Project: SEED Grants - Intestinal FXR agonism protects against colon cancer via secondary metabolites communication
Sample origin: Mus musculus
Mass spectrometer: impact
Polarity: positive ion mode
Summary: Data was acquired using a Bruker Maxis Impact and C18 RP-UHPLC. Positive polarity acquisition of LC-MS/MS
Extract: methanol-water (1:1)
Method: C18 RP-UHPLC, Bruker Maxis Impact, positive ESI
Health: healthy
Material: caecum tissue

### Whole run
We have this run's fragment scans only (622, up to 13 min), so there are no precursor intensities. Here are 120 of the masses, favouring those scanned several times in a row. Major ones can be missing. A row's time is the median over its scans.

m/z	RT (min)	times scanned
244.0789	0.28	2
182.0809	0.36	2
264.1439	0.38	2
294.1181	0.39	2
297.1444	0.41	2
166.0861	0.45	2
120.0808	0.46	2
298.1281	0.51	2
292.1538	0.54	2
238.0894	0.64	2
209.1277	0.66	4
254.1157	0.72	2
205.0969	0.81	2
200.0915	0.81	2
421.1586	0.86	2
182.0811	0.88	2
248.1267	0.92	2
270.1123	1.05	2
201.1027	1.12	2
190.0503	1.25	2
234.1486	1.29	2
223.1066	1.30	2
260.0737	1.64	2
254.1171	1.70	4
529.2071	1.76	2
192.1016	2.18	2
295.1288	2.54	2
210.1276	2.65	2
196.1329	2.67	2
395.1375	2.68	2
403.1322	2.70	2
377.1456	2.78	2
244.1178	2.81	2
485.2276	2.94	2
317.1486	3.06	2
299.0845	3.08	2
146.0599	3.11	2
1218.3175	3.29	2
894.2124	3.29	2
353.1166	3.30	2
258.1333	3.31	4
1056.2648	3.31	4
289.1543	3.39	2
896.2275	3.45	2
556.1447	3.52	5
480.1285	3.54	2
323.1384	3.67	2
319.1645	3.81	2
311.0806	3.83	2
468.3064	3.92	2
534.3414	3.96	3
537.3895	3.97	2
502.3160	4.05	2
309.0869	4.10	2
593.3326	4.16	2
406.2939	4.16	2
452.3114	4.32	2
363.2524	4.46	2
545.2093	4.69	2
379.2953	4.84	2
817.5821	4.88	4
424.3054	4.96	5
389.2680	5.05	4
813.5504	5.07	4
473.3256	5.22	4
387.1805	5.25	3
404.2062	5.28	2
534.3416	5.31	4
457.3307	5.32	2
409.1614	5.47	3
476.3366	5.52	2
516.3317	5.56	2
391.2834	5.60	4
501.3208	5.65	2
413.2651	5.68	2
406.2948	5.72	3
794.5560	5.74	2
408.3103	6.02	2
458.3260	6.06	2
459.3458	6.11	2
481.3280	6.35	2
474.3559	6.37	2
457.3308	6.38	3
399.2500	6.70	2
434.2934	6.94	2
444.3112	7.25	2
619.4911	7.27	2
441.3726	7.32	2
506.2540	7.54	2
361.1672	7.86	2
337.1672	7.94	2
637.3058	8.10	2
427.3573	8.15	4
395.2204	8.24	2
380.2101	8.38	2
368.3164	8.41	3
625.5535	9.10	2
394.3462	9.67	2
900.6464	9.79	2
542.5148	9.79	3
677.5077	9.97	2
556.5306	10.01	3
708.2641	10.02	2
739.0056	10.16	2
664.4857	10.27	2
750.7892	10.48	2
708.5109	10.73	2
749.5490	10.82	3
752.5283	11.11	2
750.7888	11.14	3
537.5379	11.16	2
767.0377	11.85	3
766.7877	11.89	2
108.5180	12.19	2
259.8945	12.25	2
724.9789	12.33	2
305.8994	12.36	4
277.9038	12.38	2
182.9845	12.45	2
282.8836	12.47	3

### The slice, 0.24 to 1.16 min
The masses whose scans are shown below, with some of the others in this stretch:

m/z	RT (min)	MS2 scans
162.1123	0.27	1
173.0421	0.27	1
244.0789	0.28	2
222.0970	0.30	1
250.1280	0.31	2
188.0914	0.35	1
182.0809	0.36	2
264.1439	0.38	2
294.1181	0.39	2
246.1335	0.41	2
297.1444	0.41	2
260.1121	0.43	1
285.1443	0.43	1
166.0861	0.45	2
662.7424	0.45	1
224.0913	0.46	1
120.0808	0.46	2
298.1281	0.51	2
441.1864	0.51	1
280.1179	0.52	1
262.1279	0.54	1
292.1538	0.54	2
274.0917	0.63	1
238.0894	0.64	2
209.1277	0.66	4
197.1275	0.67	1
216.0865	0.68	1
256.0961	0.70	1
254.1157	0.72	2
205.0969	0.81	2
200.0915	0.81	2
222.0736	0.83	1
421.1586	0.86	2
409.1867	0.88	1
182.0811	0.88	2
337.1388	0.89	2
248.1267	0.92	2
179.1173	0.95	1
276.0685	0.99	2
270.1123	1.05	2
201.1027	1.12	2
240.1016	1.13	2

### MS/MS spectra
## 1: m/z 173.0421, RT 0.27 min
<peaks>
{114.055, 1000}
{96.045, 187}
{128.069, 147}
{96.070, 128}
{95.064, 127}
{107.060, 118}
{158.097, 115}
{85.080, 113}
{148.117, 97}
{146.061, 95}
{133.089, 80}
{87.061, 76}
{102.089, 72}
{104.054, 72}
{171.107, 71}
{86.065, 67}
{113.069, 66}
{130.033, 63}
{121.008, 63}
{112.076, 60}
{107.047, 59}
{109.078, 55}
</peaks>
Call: Small ions: 96.045 C5H6NO+.

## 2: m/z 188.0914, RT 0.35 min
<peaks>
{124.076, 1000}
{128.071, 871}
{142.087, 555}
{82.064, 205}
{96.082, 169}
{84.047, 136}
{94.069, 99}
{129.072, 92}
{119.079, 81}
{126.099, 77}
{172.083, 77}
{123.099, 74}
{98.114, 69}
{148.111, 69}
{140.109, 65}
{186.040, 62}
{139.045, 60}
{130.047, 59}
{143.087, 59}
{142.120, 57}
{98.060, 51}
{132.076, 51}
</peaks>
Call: Tentative composition C8H14NO4+. This spectrum alone may not be enough to confirm it. Estimated probability 0.84.
Peak formulas, by exact mass: 128.071 = C6H10NO2+ (C2H4O2 lost); 124.076 = C7H10NO+ (CH2O2 + H2O lost); 98.060 = C5H8NO+ (C3H6O3 lost)
Possible structures for C8H13NO4 [M+H]+ (probability): 0.07 2-(prop-2-enylamino)pentanedioic acid, C=CCNC(CCC(=O)O)C(=O)O; 0.04 6-(carboxymethyl)piperidine-2-carboxylic acid, O=C(O)CC1CCCC(C(=O)O)N1; 0.03 2-(cyclopropylamino)pentanedioic acid, O=C(O)CCC(NC1CC1)C(=O)O; 0.86 not listed

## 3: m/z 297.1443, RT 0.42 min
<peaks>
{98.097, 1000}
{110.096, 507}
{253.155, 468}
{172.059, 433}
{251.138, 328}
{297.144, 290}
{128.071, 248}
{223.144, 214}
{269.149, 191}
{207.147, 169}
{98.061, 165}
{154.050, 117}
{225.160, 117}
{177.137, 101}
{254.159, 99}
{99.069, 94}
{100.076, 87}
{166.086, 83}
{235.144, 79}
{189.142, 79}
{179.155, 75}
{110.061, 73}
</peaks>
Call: Tentative composition C14H21N2O5+. Estimated probability 0.53.
Peak formulas, by exact mass: 297.144 = C14H21N2O5+ precursor; 269.149 = C13H21N2O4+ (CO lost); 253.155 = C13H21N2O3+ (CO2 lost); 251.138 = C13H19N2O3+ (CH2O2 lost); 235.144 = C13H19N2O2+ (CH2O3 lost); 225.160 = C12H21N2O2+ (C2O3 lost); 223.144 = C12H19N2O2+ (C2H2O3 lost); 179.155 = C11H19N2+ (C3H2O5 lost); 166.086 = C9H12NO2+ (C5H9NO3 lost); 154.050 = C7H8NO3+ (C7H13NO2 lost); 128.071 = C6H10NO2+ (C8H11NO3 lost); 110.096 = C7H12N+ (C7H9NO5 lost); 100.076 = C5H10NO+ (C9H11NO4 lost); 98.097 = C6H12N+ (C8H9NO5 lost)

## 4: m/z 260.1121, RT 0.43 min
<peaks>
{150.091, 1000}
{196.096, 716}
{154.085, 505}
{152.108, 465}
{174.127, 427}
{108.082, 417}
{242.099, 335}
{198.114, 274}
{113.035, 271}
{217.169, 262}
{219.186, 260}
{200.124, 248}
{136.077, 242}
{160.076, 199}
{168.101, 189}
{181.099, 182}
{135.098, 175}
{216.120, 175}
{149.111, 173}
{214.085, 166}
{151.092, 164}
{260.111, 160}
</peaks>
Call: Tentative composition C11H18NO6+.

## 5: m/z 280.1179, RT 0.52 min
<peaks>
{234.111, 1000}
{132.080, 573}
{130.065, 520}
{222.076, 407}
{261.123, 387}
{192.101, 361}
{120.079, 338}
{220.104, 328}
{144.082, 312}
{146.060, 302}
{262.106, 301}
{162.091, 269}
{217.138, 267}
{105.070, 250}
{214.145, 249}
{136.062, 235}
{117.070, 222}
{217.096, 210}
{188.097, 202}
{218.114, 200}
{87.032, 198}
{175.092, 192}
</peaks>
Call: The ion is C14H18NO5+. Estimated probability 0.98.
Peak formulas, by exact mass: 234.111 = C13H16NO3+ (CH2O2 lost); 222.076 = C11H12NO4+ (C3H6O lost); 192.101 = C11H14NO2+ (C3H4O3 lost); 162.091 = C10H12NO+ (C4H6O4 lost); 146.060 = C9H8NO+ (C5H10O4 lost); 144.082 = C10H10N+ (C4H8O5 lost); 132.080 = C9H10N+ (C5H8O5 lost); 130.065 = C9H8N+ (C5H10O5 lost); 117.070 = C9H9+ (C5H9NO5 lost); 105.070 = C8H9+ (C6H9NO5 lost)

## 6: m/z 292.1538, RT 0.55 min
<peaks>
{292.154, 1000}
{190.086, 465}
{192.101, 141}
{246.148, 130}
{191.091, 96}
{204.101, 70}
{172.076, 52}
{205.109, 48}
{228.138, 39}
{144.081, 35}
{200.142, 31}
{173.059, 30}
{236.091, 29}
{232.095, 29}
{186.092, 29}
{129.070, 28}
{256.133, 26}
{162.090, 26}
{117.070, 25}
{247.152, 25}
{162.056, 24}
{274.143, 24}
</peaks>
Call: Likely formula C16H21NO4 ([M+H]+, ion C16H22NO4+). Estimated probability 0.89.
Peak formulas, by exact mass: 292.154 = C16H22NO4+ precursor; 274.143 = C16H20NO3+ (H2O lost); 256.133 = C16H18NO2+ (2 H2O lost); 246.148 = C15H20NO2+ (CH2O2 lost); 236.091 = C12H14NO4+ (C4H8 lost); 228.138 = C15H18NO+ (CH2O2 + H2O lost); 205.109 = C12H15NO2+•; 204.101 = C12H14NO2+ (C4H8O2 lost); 200.142 = C14H18N+ (C2H4O4 lost); 192.101 = C11H14NO2+ (C5H8O2 lost); 190.086 = C11H12NO2+ (C5H10O2 lost); 186.092 = C12H12NO+ (C4H10O3 lost); 173.059 = C11H9O2+ (C5H13NO2 lost); 172.076 = C11H10NO+ (C5H12O3 lost); 144.081 = C10H10N+ (C6H12O4 lost); 129.070 = C10H9+ (C6H13NO4 lost); 117.070 = C9H9+ (C7H13NO4 lost)

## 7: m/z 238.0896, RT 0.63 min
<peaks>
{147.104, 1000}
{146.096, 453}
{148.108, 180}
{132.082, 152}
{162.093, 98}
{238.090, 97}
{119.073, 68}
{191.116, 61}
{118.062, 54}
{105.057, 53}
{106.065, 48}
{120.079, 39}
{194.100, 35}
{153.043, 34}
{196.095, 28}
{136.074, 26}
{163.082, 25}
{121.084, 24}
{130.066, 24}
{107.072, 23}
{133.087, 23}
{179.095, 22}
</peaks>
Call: Formula candidates: C12H16NO2S+, score 0.50. Top candidate: [M+H]+ of C12H15NO2S. Assuming C12H16NO2S+: fragments: 146.096 C10H12N+, 106.065 C7H8N+.

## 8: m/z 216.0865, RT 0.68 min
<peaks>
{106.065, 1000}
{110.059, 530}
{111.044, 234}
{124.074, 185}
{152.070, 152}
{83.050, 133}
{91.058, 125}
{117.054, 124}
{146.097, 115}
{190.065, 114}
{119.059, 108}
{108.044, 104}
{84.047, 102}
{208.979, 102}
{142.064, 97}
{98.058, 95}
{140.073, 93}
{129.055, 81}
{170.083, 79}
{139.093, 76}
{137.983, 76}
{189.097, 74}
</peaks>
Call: The ion is C9H14NO5+. Estimated probability 0.98.
Peak formulas, by exact mass: 152.070 = C8H10NO2+ (CH2O2 + H2O lost); 129.055 = C6H9O3+ (C3H5NO2 lost); 117.054 = C5H9O3+ (C4H5NO2 lost); 111.044 = C6H7O2+ (C3H7NO3 lost); 110.059 = C6H8NO+ (C3H6O4 lost); 108.044 = C6H6NO+ (C3H8O4 lost); 106.065 = C7H8N+ (C2H6O5 lost)

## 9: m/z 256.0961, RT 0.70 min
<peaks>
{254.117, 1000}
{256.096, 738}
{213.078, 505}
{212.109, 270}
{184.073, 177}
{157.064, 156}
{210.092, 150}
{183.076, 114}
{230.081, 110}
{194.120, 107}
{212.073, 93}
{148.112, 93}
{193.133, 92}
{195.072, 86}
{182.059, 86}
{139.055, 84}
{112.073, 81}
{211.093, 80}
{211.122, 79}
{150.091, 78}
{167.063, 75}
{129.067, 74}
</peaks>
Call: Likely formula C15H13NO3 ([M+H]+, ion C15H14NO3+).

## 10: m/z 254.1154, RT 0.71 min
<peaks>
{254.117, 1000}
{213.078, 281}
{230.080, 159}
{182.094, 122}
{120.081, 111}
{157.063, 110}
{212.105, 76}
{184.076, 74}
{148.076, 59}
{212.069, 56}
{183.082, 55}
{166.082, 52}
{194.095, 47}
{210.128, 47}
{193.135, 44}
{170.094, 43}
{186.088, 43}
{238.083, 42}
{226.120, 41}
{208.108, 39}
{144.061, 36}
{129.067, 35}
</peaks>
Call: Neutral losses: CO to 226.120, C2H2O to 212.105, C3H6 to 212.069, C2H4O2 to 194.095. Small ions: 120.081 C8H10N+. Commonly read as 120.081 (phenylalanine immonium), though other structures fit.

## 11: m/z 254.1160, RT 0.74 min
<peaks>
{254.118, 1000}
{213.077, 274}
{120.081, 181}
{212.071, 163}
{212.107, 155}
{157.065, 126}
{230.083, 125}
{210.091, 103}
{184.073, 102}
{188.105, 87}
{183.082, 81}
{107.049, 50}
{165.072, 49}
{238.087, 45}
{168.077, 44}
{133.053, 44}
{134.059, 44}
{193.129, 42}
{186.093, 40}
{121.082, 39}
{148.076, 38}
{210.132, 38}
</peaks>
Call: Small ions: 120.081 C8H10N+, 107.049 C7H7O+. Commonly read as 120.081 (phenylalanine immonium), though other structures fit.

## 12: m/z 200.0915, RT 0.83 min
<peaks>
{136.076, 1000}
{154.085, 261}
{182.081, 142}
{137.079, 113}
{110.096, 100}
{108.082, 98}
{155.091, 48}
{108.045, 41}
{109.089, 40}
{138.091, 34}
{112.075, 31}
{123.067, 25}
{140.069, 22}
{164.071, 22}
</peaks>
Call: Likely formula C9H13NO4 ([M+H]+, ion C9H14NO4+). Estimated probability 0.89.
Peak formulas, by exact mass: 182.081 = C9H12NO3+ (H2O lost); 154.085 = C8H12NO2+ (CH2O2 lost); 136.076 = C8H10NO+ (CH2O2 + H2O lost); 110.096 = C7H12N+ (C2H2O4 lost); 108.045 = C6H6NO+ (C3H8O3 lost)

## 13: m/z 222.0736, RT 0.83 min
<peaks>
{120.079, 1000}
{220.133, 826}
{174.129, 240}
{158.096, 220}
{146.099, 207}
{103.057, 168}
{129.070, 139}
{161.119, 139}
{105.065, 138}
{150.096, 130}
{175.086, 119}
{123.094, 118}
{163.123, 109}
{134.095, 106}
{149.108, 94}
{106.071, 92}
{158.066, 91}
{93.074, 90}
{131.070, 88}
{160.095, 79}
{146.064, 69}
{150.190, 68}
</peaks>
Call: Appears at about the same time as scan 12, and the two masses fit one molecule, C9H13NO4, as [M+H]+ there and [M+Na]+ here. The ion is then C9H13NNaO4+.

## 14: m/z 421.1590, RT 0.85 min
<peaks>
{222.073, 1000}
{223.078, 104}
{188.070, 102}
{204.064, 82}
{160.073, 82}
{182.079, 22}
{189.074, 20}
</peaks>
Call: Comes out with scan 12, and together they fit one molecule, C9H13NO4, as [M+H]+ there and [2M+Na]+ here. Going by this scan only: Not annotated.

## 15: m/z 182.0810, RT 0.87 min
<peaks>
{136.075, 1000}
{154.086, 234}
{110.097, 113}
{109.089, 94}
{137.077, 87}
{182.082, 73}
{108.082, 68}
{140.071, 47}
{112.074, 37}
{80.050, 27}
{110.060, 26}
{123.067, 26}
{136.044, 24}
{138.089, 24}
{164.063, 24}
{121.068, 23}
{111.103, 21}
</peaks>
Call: Appears at about the same time as scan 12, and the two masses fit one molecule, C9H13NO4, as [M+H]+ there and [M+H-H2O]+ here. That would make the ion C9H12NO3+.
Peak formulas, by exact mass: 182.082 = C9H12NO3+ precursor; 154.086 = C8H12NO2+ (CO lost); 140.071 = C7H10NO2+ (C2H2O lost); 136.075 = C8H10NO+ (CH2O2 lost); 110.097 = C7H12N+ (C2O3 lost)
Possible structures for C9H11NO3 [M+H]+ (probability): 0.11 3-Hydroxyphenylalanine, NC(Cc1cccc(O)c1)C(=O)O; 0.89 not listed

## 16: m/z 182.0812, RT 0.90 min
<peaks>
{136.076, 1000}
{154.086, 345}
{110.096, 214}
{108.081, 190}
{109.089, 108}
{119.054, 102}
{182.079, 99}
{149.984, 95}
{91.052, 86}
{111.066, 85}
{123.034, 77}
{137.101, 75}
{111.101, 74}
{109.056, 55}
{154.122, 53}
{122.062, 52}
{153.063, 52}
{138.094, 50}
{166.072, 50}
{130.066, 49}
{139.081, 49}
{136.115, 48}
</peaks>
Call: Comes out with scan 12, and together they fit one molecule, C9H13NO4, as [M+H]+ there and [M+H-H2O]+ here. The ion is then C9H12NO3+.
Peak formulas, by exact mass: 154.086 = C8H12NO2+ (CO lost); 136.076 = C8H10NO+ (CH2O2 lost); 110.096 = C7H12N+ (C2O3 lost); 108.081 = C7H10N+ (C2H2O3 lost)
Possible structures for C9H11NO3 [M+H]+ (probability): 0.10 3-Hydroxyphenylalanine, NC(Cc1cccc(O)c1)C(=O)O; 0.08 3-oxo-1,2,3a,4,7,7a-hexahydroisoindole-1-carboxylic acid, O=C1NC(C(=O)O)C2CC=CCC12; 0.82 not listed

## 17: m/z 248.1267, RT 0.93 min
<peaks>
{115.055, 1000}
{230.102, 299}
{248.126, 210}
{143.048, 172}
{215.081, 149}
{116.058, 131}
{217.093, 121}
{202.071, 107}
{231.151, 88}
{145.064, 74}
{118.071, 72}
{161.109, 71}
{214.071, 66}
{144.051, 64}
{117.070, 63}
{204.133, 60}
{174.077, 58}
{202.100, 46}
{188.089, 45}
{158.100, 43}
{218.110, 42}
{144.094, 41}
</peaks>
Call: Tentative composition C14H18NO3+. A better scan would help confirm this. Estimated probability 0.84.
Peak formulas, by exact mass: 248.126 = C14H18NO3+ precursor; 145.064 = C10H9O+ (C4H9NO2 lost); 143.048 = C10H7O+ (C4H11NO2 lost); 117.070 = C9H9+ (C5H9NO3 lost); 115.055 = C9H7+ (C5H11NO3 lost)

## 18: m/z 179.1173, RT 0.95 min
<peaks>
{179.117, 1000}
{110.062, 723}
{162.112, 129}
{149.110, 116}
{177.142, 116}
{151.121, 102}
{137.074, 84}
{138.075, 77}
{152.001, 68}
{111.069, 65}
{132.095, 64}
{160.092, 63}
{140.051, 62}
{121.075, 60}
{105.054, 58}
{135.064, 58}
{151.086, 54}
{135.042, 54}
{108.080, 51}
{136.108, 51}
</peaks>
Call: The ion is C10H15N2O+. A better scan would help confirm this.

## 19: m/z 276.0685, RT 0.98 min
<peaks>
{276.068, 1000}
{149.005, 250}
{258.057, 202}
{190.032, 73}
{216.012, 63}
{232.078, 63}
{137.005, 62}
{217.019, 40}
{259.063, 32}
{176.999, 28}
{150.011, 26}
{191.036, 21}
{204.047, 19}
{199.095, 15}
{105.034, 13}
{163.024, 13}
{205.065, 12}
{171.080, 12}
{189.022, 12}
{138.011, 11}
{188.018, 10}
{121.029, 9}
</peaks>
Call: Likely formula C14H13NO3S ([M+H]+, ion C14H14NO3S+). Estimated probability 0.80.
Peak formulas, by exact mass: 276.068 = C14H14NO3S+ precursor; 258.057 = C14H12NO2S+ (H2O lost); 232.078 = C13H14NOS+ (CO2 lost); 217.019 = C11H7NO2S+•; 216.012 = C11H6NO2S+ (C3H8O lost); 204.047 = C11H10NOS+ (C3H4O2 lost); 190.032 = C10H8NOS+ (C4H6O2 lost); 171.080 = C12H11O+ (C2H3NO2S lost); 149.005 = C8H5OS+ (C6H9NO2 lost); 137.005 = C7H5OS+ (C7H9NO2 lost); 105.034 = C7H5O+ (C7H9NO2S lost)

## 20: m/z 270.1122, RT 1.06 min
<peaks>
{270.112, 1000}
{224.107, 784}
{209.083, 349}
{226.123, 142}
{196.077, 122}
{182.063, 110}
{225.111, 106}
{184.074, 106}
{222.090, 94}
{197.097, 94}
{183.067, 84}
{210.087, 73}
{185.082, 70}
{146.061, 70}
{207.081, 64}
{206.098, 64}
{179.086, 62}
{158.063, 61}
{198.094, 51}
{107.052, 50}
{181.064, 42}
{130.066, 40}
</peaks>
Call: Likely formula C16H15NO3 ([M+H]+, ion C16H16NO3+). Estimated probability 0.93.
Peak formulas, by exact mass: 270.112 = C16H16NO3+ precursor; 226.123 = C15H16NO+ (CO2 lost); 224.107 = C15H14NO+ (CH2O2 lost); 222.090 = C15H12NO+ (CH4O2 lost); 209.083 = C14H11NO+•; 207.081 = C15H11O+ (CH5NO2 lost); 197.097 = C14H13O+ (C2H3NO2 lost); 183.067 = C12H9NO+•; 181.064 = C13H9O+ (C3H7NO2 lost); 179.086 = C14H11+ (C2H5NO3 lost); 146.061 = C9H8NO+ (C7H8O2 lost); 130.066 = C9H8N+ (C7H8O3 lost)

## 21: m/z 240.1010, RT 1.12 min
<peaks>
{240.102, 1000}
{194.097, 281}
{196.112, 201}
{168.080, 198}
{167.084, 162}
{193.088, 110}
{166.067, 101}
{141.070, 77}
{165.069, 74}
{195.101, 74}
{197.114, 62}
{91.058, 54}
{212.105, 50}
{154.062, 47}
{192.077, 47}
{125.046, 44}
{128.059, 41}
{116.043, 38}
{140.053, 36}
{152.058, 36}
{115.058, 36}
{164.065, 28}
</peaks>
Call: Likely formula C15H13NO2 ([M+H]+, ion C15H14NO2+). Estimated probability 0.72.
Peak formulas, by exact mass: 240.102 = C15H14NO2+ precursor; 196.112 = C14H14N+ (CO2 lost); 194.097 = C14H12N+ (CH2O2 lost); 193.088 = C14H11N+•; 168.080 = C12H10N+ (C3H4O2 lost); 165.069 = C13H9+ (C2H5NO2 lost); 141.070 = C11H9+ (C4H5NO2 lost)

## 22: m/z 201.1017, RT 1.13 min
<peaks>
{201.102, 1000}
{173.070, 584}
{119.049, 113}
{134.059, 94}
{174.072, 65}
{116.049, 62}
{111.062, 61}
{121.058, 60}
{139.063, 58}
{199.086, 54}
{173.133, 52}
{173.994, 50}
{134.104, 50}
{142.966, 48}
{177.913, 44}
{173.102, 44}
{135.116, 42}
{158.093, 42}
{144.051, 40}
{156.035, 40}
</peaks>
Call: Tentative composition C12H13N2O+. A better scan would help confirm this.

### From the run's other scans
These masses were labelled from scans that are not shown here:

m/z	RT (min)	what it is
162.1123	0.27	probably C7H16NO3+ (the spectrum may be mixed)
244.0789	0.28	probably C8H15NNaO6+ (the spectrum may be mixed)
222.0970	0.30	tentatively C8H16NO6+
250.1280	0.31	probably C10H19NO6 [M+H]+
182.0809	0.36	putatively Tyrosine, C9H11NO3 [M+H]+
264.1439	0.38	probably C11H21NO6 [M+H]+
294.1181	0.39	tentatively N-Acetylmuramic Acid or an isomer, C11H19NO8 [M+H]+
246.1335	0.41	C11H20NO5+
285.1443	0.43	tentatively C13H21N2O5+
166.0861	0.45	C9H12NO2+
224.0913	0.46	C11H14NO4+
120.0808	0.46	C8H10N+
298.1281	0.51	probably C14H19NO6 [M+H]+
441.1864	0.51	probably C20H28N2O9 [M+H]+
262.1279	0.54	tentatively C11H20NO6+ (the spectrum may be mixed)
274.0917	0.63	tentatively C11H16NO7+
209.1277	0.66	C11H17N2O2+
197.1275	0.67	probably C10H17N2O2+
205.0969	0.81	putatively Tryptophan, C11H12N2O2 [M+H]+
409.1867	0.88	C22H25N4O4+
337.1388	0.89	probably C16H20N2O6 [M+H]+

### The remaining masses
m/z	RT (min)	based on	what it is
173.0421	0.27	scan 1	unknown
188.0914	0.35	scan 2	tentatively C8H14NO4+
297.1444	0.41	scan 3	tentatively C14H21N2O5+
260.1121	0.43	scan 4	tentatively C11H18NO6+
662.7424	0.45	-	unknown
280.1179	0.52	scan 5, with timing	probably [M+H-H2O]+ of the molecule that gives 298.1281 (C14H19NO6)
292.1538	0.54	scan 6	probably C16H21NO4 [M+H]+
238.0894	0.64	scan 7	unknown
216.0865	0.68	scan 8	C9H14NO5+
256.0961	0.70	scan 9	probably C15H13NO3 [M+H]+
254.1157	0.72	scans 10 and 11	unknown
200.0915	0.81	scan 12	probably C9H13NO4 [M+H]+
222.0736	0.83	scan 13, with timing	probably [M+Na]+ of the molecule that gives 200.0915 (C9H13NO4)
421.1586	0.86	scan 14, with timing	probably [2M+Na]+ of the molecule that gives 200.0915 (C9H13NO4)
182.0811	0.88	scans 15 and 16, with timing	probably [M+H-H2O]+ of the molecule that gives 200.0915 (C9H13NO4)
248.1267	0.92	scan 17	tentatively C14H18NO3+
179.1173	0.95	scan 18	probably C10H15N2O+
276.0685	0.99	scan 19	probably C14H13NO3S [M+H]+
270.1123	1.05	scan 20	probably C16H15NO3 [M+H]+
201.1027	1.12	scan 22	tentatively C12H13N2O+
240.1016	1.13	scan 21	probably C15H13NO2 [M+H]+

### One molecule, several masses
- At 0.51 min, 2 masses probably come from one molecule, C14H19NO6: 298.1281 [M+H]+ and 280.1179 [M+H-H2O]+.
- At 0.81 min, 4 masses probably come from one molecule, C9H13NO4: 200.0915 [M+H]+, 222.0736 [M+Na]+, 182.0811 [M+H-H2O]+ and 421.1586 [2M+Na]+.